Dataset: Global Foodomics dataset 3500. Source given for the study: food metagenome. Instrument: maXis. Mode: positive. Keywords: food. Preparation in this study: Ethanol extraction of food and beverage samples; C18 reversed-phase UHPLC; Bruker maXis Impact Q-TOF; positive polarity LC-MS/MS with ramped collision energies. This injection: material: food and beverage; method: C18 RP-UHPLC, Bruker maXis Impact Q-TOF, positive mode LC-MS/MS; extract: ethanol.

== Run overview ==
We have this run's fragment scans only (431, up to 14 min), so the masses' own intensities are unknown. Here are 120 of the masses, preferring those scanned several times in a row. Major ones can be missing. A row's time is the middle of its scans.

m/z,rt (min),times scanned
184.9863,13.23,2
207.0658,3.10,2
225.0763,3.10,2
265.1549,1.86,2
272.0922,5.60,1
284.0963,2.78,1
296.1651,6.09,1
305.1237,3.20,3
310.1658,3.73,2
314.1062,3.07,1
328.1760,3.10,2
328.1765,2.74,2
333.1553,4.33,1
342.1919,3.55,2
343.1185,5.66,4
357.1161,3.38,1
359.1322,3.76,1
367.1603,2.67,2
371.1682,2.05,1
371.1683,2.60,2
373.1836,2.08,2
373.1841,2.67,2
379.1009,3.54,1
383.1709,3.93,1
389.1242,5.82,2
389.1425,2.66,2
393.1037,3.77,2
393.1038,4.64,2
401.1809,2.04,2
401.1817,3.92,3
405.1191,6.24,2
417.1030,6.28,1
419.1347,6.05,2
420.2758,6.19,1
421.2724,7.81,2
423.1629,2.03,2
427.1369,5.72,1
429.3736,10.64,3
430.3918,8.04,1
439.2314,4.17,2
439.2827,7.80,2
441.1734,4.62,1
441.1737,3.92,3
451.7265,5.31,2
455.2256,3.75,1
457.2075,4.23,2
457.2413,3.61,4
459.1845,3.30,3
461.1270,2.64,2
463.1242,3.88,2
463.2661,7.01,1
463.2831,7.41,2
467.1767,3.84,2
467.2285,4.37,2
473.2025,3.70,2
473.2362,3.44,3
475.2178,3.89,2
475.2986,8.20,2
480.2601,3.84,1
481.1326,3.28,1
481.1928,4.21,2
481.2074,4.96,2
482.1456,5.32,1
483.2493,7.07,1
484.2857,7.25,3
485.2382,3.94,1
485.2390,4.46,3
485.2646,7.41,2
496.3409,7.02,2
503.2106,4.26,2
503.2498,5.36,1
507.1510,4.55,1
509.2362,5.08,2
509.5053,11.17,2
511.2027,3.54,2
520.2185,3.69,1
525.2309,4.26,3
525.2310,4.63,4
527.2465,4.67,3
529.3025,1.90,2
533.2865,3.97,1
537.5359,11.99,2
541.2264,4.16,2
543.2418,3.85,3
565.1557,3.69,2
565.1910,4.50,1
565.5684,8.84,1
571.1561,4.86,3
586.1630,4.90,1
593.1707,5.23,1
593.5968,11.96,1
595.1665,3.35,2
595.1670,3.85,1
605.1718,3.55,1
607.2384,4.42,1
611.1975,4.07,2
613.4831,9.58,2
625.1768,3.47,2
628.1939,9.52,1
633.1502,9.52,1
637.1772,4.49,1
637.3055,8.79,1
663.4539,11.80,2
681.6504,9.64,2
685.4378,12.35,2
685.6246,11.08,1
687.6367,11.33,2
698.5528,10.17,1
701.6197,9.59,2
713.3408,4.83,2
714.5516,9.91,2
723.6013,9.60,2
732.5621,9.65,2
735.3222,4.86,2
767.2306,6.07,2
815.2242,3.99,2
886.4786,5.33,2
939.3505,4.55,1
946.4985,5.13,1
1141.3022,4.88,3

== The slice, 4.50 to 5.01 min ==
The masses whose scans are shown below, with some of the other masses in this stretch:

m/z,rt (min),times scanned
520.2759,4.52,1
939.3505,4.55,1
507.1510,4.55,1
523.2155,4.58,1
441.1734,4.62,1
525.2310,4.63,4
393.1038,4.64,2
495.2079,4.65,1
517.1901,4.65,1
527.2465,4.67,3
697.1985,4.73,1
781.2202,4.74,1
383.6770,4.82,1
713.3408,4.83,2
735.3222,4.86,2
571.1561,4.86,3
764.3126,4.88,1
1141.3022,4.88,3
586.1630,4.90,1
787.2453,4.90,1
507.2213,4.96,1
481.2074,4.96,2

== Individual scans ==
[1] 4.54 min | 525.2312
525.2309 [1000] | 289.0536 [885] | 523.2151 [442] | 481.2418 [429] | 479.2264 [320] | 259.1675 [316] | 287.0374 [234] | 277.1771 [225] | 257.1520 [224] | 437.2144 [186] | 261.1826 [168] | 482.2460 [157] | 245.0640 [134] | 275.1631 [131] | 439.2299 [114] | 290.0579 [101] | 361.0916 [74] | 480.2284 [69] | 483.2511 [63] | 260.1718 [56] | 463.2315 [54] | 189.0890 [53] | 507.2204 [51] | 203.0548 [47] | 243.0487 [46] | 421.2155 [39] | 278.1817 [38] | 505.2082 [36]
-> C24H38NaO11+; most likely C24H38O11 as [M+Na]+. No structure assigned. Estimated probability 0.97.
Peaks:
- 189.0890 C10H14NaO2+
- 203.0548 C8H11O6+
- 243.0487 C8H12NaO7+
- 245.0640 C8H14NaO7+
- 257.1520 C15H22NaO2+
- 259.1675 C15H24NaO2+
- 261.1826 C15H26NaO2+
- 275.1631 C15H24NaO3+
- 287.0374 C9H12NaO9+
- 289.0536 C9H14NaO9+
- 437.2144 C21H34NaO8+ loss of C3H4O3
- 439.2299 C21H36NaO8+ loss of C3H2O3
- 463.2315 C23H36NaO8+ loss of CH2O3
- 479.2264 C23H36NaO9+ loss of CH2O2
- 481.2418 C23H38NaO9+ loss of CO2
- 507.2204 C24H36NaO10+ loss of H2O
- 525.2309 precursor

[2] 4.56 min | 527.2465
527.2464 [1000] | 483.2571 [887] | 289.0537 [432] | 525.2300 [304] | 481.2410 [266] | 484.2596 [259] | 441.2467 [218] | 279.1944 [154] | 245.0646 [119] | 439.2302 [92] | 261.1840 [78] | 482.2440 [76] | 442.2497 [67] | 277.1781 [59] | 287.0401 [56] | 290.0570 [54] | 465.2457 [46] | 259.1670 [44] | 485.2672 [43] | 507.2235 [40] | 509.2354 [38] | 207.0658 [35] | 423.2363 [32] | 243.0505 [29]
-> C24H40NaO11+; most likely C24H40O11 as [M+Na]+. No structure assigned. Estimated probability 0.92.
Peaks:
- 245.0646 C8H14NaO7+
- 259.1670 C15H24NaO2+
- 261.1840 C15H26NaO2+
- 277.1781 C15H26NaO3+
- 279.1944 C15H28NaO3+
- 287.0401 C11H11O9+
- 289.0537 C9H14NaO9+
- 439.2302 C21H36NaO8+ loss of C3H4O3
- 441.2467 C21H38NaO8+ loss of C3H2O3
- 465.2457 C23H38NaO8+ loss of CH2O3
- 481.2410 C23H38NaO9+ loss of CH2O2
- 483.2571 C23H40NaO9+ loss of CO2
- 509.2354 C24H38NaO10+ loss of H2O
- 527.2464 precursor

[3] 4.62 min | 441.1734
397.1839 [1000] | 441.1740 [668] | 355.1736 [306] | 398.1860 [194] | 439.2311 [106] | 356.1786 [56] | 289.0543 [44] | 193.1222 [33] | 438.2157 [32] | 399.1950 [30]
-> C19H30NaO10+; most likely C19H30O10 as [M+Na]+. No structure assigned. Estimated probability 0.92.
Peaks:
- 289.0543 C9H14NaO9+
- 355.1736 C16H28NaO7+ loss of C3H2O3
- 397.1839 C18H30NaO8+ loss of CO2
- 441.1740 precursor

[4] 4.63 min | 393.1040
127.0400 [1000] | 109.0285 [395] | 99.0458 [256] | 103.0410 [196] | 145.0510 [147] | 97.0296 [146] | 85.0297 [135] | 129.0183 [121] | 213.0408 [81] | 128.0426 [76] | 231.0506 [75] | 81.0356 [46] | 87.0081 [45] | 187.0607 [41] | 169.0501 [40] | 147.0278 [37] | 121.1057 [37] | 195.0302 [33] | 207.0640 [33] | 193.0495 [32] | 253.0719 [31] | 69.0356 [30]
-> Composition C15H21O12+; not identified further. Estimated probability 0.98.
Peaks:
- 87.0081 C3H3O3+
- 97.0296 C5H5O2+
- 109.0285 C6H5O2+
- 127.0400 C6H7O3+
- 129.0183 C5H5O4+
- 145.0510 C6H9O4+
- 169.0501 C8H9O4+
- 187.0607 C8H11O5+
- 213.0408 C9H9O6+
- 231.0506 C9H11O7+

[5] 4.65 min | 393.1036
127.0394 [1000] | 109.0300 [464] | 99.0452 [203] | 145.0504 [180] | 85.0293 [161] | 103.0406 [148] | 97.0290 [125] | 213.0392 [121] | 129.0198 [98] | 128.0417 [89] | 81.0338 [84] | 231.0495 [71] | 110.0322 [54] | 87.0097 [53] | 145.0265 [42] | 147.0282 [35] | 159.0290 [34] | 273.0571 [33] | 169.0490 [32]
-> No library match. No confident formula. Mass differences fit C6H12O6 to 213.0392. Low-mass fragments fit 127.0394 C6H7O3+, 97.0290 C5H5O2+, 85.0293 C4H5O2+, 81.0338 C5H5O+.

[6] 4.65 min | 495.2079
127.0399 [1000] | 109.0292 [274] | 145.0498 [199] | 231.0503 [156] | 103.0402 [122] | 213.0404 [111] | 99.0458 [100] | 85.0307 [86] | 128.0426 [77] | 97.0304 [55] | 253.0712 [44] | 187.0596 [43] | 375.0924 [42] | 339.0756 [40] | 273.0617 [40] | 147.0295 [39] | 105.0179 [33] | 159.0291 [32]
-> C21H35O13+; most likely C21H34O13 as [M+H]+. No structure assigned. Estimated probability 0.98.
Peaks:
- 103.0402 C4H7O3+
- 109.0292 C6H5O2+
- 127.0399 C6H7O3+
- 145.0498 C6H9O4+
- 213.0404 C9H9O6+
- 231.0503 C9H11O7+
- 253.0712 C12H13O6+

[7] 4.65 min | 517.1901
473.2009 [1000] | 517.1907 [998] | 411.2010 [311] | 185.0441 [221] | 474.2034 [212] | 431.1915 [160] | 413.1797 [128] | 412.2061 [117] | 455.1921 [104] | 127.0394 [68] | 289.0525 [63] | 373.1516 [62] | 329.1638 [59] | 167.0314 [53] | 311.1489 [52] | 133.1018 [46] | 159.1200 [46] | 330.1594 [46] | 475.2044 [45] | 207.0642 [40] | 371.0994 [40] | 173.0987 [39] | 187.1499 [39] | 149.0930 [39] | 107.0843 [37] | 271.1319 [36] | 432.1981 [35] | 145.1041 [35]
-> Appears at about the same time as scan 6, and together they fit one molecule, C21H34O13, as [M+H]+ there and [M+Na]+ here. The ion is then C21H34NaO13+.
Peaks:
- 127.0394 C6H7O3+
- 133.1018 C10H13+
- 167.0314 C6H8NaO4+
- 185.0441 C8H9O5+
- 207.0642 C9H12NaO4+
- 373.1516 C17H25O9+
- 411.2010 C19H32NaO8+
- 413.1797 C18H30NaO9+
- 455.1921 C20H32NaO10+ loss of CH2O3
- 473.2009 C20H34NaO11+ loss of CO2
- 517.1907 precursor

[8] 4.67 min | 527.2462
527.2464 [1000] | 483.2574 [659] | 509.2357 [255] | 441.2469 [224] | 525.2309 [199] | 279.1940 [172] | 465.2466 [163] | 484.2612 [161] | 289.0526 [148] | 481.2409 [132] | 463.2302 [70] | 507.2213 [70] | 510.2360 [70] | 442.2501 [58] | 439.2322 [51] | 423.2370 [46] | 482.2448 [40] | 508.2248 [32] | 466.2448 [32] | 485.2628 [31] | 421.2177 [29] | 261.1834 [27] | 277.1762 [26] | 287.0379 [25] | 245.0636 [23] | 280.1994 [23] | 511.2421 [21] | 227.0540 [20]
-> C24H40NaO11+; most likely C24H40O11 as [M+Na]+. No structure assigned. Estimated probability 0.95.
Peaks:
- 261.1834 C15H26NaO2+
- 279.1940 C15H28NaO3+
- 423.2370 C21H36NaO7+
- 439.2322 C21H36NaO8+ loss of C3H4O3
- 441.2469 C21H38NaO8+ loss of C3H2O3
- 463.2302 C23H36NaO8+ loss of CH2O2 + H2O
- 465.2466 C23H38NaO8+ loss of CH2O3
- 481.2409 C23H38NaO9+ loss of CH2O2
- 483.2574 C23H40NaO9+ loss of CO2
- 509.2357 C24H38NaO10+ loss of H2O
- 527.2464 precursor

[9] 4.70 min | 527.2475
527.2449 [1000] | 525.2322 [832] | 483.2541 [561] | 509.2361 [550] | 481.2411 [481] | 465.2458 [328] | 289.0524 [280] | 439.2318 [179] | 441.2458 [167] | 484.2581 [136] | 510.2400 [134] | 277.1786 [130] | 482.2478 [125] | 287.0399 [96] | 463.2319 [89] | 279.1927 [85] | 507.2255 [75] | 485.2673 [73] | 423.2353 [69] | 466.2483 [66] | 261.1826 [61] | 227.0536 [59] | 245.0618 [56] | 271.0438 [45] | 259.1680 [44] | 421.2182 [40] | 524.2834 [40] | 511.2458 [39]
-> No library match. No confident formula. Mass differences fit H2O to 509.2361, CH2O2 to 481.2411, CH2O2 + H2O to 463.2319, C3H2O3 to 441.2458.

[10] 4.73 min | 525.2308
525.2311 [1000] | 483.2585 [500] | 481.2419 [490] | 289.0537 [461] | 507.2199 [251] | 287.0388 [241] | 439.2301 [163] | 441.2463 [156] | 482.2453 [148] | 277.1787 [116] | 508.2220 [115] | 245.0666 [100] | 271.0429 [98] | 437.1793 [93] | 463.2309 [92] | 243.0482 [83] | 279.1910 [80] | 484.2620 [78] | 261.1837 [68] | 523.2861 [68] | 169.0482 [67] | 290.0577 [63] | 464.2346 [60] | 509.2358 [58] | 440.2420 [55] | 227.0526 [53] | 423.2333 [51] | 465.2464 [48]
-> C24H38NaO11+; most likely C24H38O11 as [M+Na]+. No structure assigned. Estimated probability 0.92.
Peaks:
- 169.0482 C6H10NaO4+
- 227.0526 C8H12NaO6+
- 243.0482 C8H12NaO7+
- 245.0666 C10H13O7+
- 261.1837 C15H26NaO2+
- 271.0429 C9H12NaO8+
- 277.1787 C15H26NaO3+
- 287.0388 C9H12NaO9+
- 289.0537 C9H14NaO9+
- 437.1793 C20H30NaO9+ loss of C4H8O2
- 439.2301 C21H36NaO8+ loss of C3H2O3
- 440.2420 C23H36O8+•
- 441.2463 C21H38NaO8+ loss of C3O3
- 463.2309 C23H36NaO8+ loss of CH2O3
- 481.2419 C23H38NaO9+ loss of CO2
- 507.2199 C24H36NaO10+ loss of H2O
- 525.2311 precursor

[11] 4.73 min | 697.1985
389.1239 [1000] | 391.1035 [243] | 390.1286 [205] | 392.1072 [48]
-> [M+H]+ of C31H36O18; a weak lead is COc1cc(-c2oc3c(OC)c(O)c(OC)c(OC)c3c(=O)c2OC2OC(COC(=O)CC(C)(O)CC(=O)O)C(O)C(O)C2O)ccc1O or something close to it. Estimated probability 0.51.
Possible structures for C31H36O18 [M+H]+ (probability):
- COc1cc(-c2oc3c(OC)c(O)c(OC)c(OC)c3c(=O)c2OC2OC(COC(=O)CC(C)(O)CC(=O)O)C(O)C(O)C2O)ccc1O, p=0.17
- other, p=0.83
Peaks:
- 389.1239 C20H21O8+
- 391.1035 C19H19O9+

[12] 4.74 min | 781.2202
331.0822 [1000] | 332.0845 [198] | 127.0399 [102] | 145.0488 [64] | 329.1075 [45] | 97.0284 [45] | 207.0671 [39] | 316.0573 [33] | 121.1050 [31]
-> Ion formula probably C35H41O20+. Estimated probability 0.82.
Peaks:
- 97.0284 C5H5O2+
- 127.0399 C6H7O3+
- 331.0822 C17H15O7+

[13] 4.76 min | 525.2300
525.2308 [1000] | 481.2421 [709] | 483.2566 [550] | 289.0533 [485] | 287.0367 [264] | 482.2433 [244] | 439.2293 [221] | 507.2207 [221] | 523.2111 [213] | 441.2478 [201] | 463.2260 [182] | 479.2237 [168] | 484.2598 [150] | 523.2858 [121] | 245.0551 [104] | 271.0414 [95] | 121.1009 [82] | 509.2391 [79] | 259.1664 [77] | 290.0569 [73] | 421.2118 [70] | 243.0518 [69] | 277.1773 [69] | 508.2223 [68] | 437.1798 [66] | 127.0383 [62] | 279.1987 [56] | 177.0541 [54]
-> Composition C24H38NaO11+; not identified further. A better scan would help confirm this.

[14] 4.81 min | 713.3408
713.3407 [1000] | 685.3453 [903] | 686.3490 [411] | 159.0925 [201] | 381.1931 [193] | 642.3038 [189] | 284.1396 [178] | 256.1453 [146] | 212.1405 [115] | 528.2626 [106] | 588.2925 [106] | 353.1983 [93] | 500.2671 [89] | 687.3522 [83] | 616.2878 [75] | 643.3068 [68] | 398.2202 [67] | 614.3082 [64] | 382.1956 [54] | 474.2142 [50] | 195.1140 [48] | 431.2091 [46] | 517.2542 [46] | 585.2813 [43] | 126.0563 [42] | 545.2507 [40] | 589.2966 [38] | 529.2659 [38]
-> C37H45N8O7+; most likely C37H44N8O7 as [M+H]+. No structure assigned. Estimated probability 0.99.
Possible structures for C37H44N8O7 [M+H]+ (probability):
- CC1NC(=O)CNC(=O)CNC(=O)C(Cc2ccccc2)NC(=O)C(Cc2c[nH]c3ccccc23)NC(=O)C2CCCN2C(=O)C2CCCN2C1=O (in silico), p=0.21
- other, p=0.79
Peaks:
- 126.0563 C6H8NO2+
- 159.0925 C10H11N2+
- 195.1140 C10H15N2O2+
- 212.1405 C10H18N3O2+
- 256.1453 C15H18N3O+
- 284.1396 C16H18N3O2+
- 474.2142 C26H28N5O4+
- 517.2542 C23H33N8O6+
- 528.2626 C30H34N5O4+
- 585.2813 C27H37N8O7+
- 588.2925 C31H38N7O5+
- 614.3082 C33H40N7O5+ loss of C4H5NO2
- 616.2878 C32H38N7O6+ loss of C5H7NO
- 642.3038 C34H40N7O6+ loss of C3H5NO
- 685.3453 C36H45N8O6+ loss of CO
- 713.3407 precursor

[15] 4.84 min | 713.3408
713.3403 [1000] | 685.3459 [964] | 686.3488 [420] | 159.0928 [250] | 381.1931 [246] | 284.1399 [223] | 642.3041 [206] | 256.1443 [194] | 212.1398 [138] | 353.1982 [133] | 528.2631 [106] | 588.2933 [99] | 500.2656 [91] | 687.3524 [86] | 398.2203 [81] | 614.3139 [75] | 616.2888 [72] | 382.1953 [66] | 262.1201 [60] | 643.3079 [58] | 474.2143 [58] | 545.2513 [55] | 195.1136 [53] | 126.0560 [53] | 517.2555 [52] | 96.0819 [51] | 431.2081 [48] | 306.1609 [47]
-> C37H45N8O7+; most likely C37H44N8O7 as [M+H]+. No structure assigned. Estimated probability 0.99.
Possible structures for C37H44N8O7 [M+H]+ (probability):
- CC1NC(=O)CNC(=O)CNC(=O)C(Cc2ccccc2)NC(=O)C(Cc2c[nH]c3ccccc23)NC(=O)C2CCCN2C(=O)C2CCCN2C1=O (in silico), p=0.21
- other, p=0.79
Peaks:
- 96.0819 C6H10N+
- 126.0560 C6H8NO2+
- 159.0928 C10H11N2+
- 195.1136 C10H15N2O2+
- 212.1398 C10H18N3O2+
- 262.1201 C13H16N3O3+
- 284.1399 C16H18N3O2+
- 306.1609 C19H20N3O+
- 474.2143 C26H28N5O4+
- 528.2631 C30H34N5O4+
- 545.2513 C29H33N6O5+
- 588.2933 C31H38N7O5+
- 616.2888 C32H38N7O6+ loss of C5H7NO
- 642.3041 C34H40N7O6+ loss of C3H5NO
- 685.3459 C36H45N8O6+ loss of CO
- 713.3403 precursor

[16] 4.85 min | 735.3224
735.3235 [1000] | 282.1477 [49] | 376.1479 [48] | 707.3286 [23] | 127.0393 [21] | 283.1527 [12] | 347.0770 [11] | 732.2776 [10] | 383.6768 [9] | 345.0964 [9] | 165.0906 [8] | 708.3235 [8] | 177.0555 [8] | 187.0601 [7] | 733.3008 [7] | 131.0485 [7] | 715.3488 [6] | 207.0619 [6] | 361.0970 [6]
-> Appears at about the same time as scan 14, and the two masses fit one molecule, C37H44N8O7, as [M+H]+ there and [M+Na]+ here. So this ion is probably C37H44N8NaO7+.
Peaks:
- 127.0393 C6H7O3+
- 131.0485 C7H5N3+•
- 165.0906 C8H11N3O+•
- 177.0555 C10H9O3+
- 207.0619 C6H11N2O6+
- 707.3286 C36H44N8NaO6+ loss of CO
- 735.3235 precursor

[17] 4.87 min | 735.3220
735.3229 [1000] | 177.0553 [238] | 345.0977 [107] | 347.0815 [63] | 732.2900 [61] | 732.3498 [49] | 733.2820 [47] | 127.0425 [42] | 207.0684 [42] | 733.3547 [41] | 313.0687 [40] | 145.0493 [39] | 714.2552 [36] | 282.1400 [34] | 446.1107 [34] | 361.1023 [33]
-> Elutes with scan 14, and together they fit one molecule, C37H44N8O7, as [M+H]+ there and [M+Na]+ here. That would make the ion C37H44N8NaO7+.
Peaks:
- 127.0425 C9H5N+•
- 177.0553 C10H9O3+
- 446.1107 C22H16N5O6+
- 735.3229 precursor

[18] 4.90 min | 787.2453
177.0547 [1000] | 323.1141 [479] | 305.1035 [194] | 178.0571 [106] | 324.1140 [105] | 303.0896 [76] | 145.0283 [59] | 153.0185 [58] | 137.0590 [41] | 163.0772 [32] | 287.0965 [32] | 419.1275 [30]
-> C38H43O18+; most likely C38H42O18 as [M+H]+. No structure assigned. Estimated probability 0.98.
Peaks:
- 145.0283 C9H5O2+
- 153.0185 C7H5O4+
- 177.0547 C10H9O3+
- 305.1035 C16H17O6+
- 323.1141 C16H19O7+

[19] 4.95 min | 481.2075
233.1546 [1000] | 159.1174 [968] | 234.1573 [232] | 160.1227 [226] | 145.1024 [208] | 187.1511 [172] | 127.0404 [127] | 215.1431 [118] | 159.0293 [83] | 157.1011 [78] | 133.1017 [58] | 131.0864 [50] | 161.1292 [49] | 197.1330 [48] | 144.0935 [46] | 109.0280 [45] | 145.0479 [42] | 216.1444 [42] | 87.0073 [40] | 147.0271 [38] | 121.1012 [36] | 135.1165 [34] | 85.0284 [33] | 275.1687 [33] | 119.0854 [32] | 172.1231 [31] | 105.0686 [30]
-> Composition C24H33O10+; not identified further. Estimated probability 0.98.
Peaks:
- 87.0073 C3H3O3+
- 109.0280 C6H5O2+
- 131.0864 C10H11+
- 133.1017 C10H13+
- 145.1024 C11H13+
- 157.1011 C12H13+
- 159.0293 C6H7O5+
- 159.1174 C12H15+
- 197.1330 C15H17+
- 215.1431 C15H19O+
- 233.1546 C15H21O2+

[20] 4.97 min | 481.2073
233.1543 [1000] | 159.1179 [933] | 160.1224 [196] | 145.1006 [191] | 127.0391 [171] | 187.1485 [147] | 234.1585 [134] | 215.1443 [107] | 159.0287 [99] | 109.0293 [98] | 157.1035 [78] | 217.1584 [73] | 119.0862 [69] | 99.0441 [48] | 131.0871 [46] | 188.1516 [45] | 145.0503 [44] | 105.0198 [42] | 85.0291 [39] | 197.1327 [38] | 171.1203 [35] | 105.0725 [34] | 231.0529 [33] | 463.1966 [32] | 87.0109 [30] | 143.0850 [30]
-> Composition C24H33O10+; not identified further. Estimated probability 0.98.
Peaks:
- 99.0441 C5H7O2+
- 109.0293 C6H5O2+
- 119.0862 C9H11+
- 127.0391 C6H7O3+
- 145.0503 C6H9O4+
- 159.0287 C6H7O5+
- 159.1179 C12H15+
- 187.1485 C14H19+
- 215.1443 C15H19O+
- 233.1543 C15H21O2+

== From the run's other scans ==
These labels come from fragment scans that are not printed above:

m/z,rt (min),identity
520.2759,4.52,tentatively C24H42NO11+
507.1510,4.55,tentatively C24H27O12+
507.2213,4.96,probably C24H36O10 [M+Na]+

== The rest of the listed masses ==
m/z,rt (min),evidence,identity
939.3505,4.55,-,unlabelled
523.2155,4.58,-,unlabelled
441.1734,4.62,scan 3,probably C19H30O10 [M+Na]+
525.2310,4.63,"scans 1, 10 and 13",probably C24H38O11 [M+Na]+
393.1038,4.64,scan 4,C15H21O12+
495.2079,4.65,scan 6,probably C21H34O13 [M+H]+
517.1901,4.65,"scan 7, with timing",probably [M+Na]+ of the molecule that gives 495.2079 (C21H34O13)
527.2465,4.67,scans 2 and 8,probably C24H40O11 [M+Na]+
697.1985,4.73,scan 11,"tentatively COc1cc(-c2oc3c(OC)c(O)c(OC)c(OC)c3c(=O)c2OC2OC(COC(=O)CC(C)(O)CC(=O)O)C(O)C(O)C2O)ccc1O or an isomer, C31H36O18 [M+H]+"
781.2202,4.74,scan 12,tentatively C35H41O20+
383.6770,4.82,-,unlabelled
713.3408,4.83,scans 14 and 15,probably C37H44N8O7 [M+H]+
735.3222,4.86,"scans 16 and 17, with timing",probably [M+Na]+ of the molecule that gives 713.3408 (C37H44N8O7)
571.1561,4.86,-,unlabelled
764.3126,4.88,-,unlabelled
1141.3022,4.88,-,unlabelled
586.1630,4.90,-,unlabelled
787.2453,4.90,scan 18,probably C38H42O18 [M+H]+
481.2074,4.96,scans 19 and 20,C24H33O10+

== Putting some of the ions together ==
- At 4.65 min, 2 masses probably come from one molecule, C21H34O13: 495.2079 [M+H]+ and 517.1901 [M+Na]+.
- At 4.83 min, 2 masses probably come from one molecule, C37H44N8O7: 713.3408 [M+H]+ and 735.3222 [M+Na]+.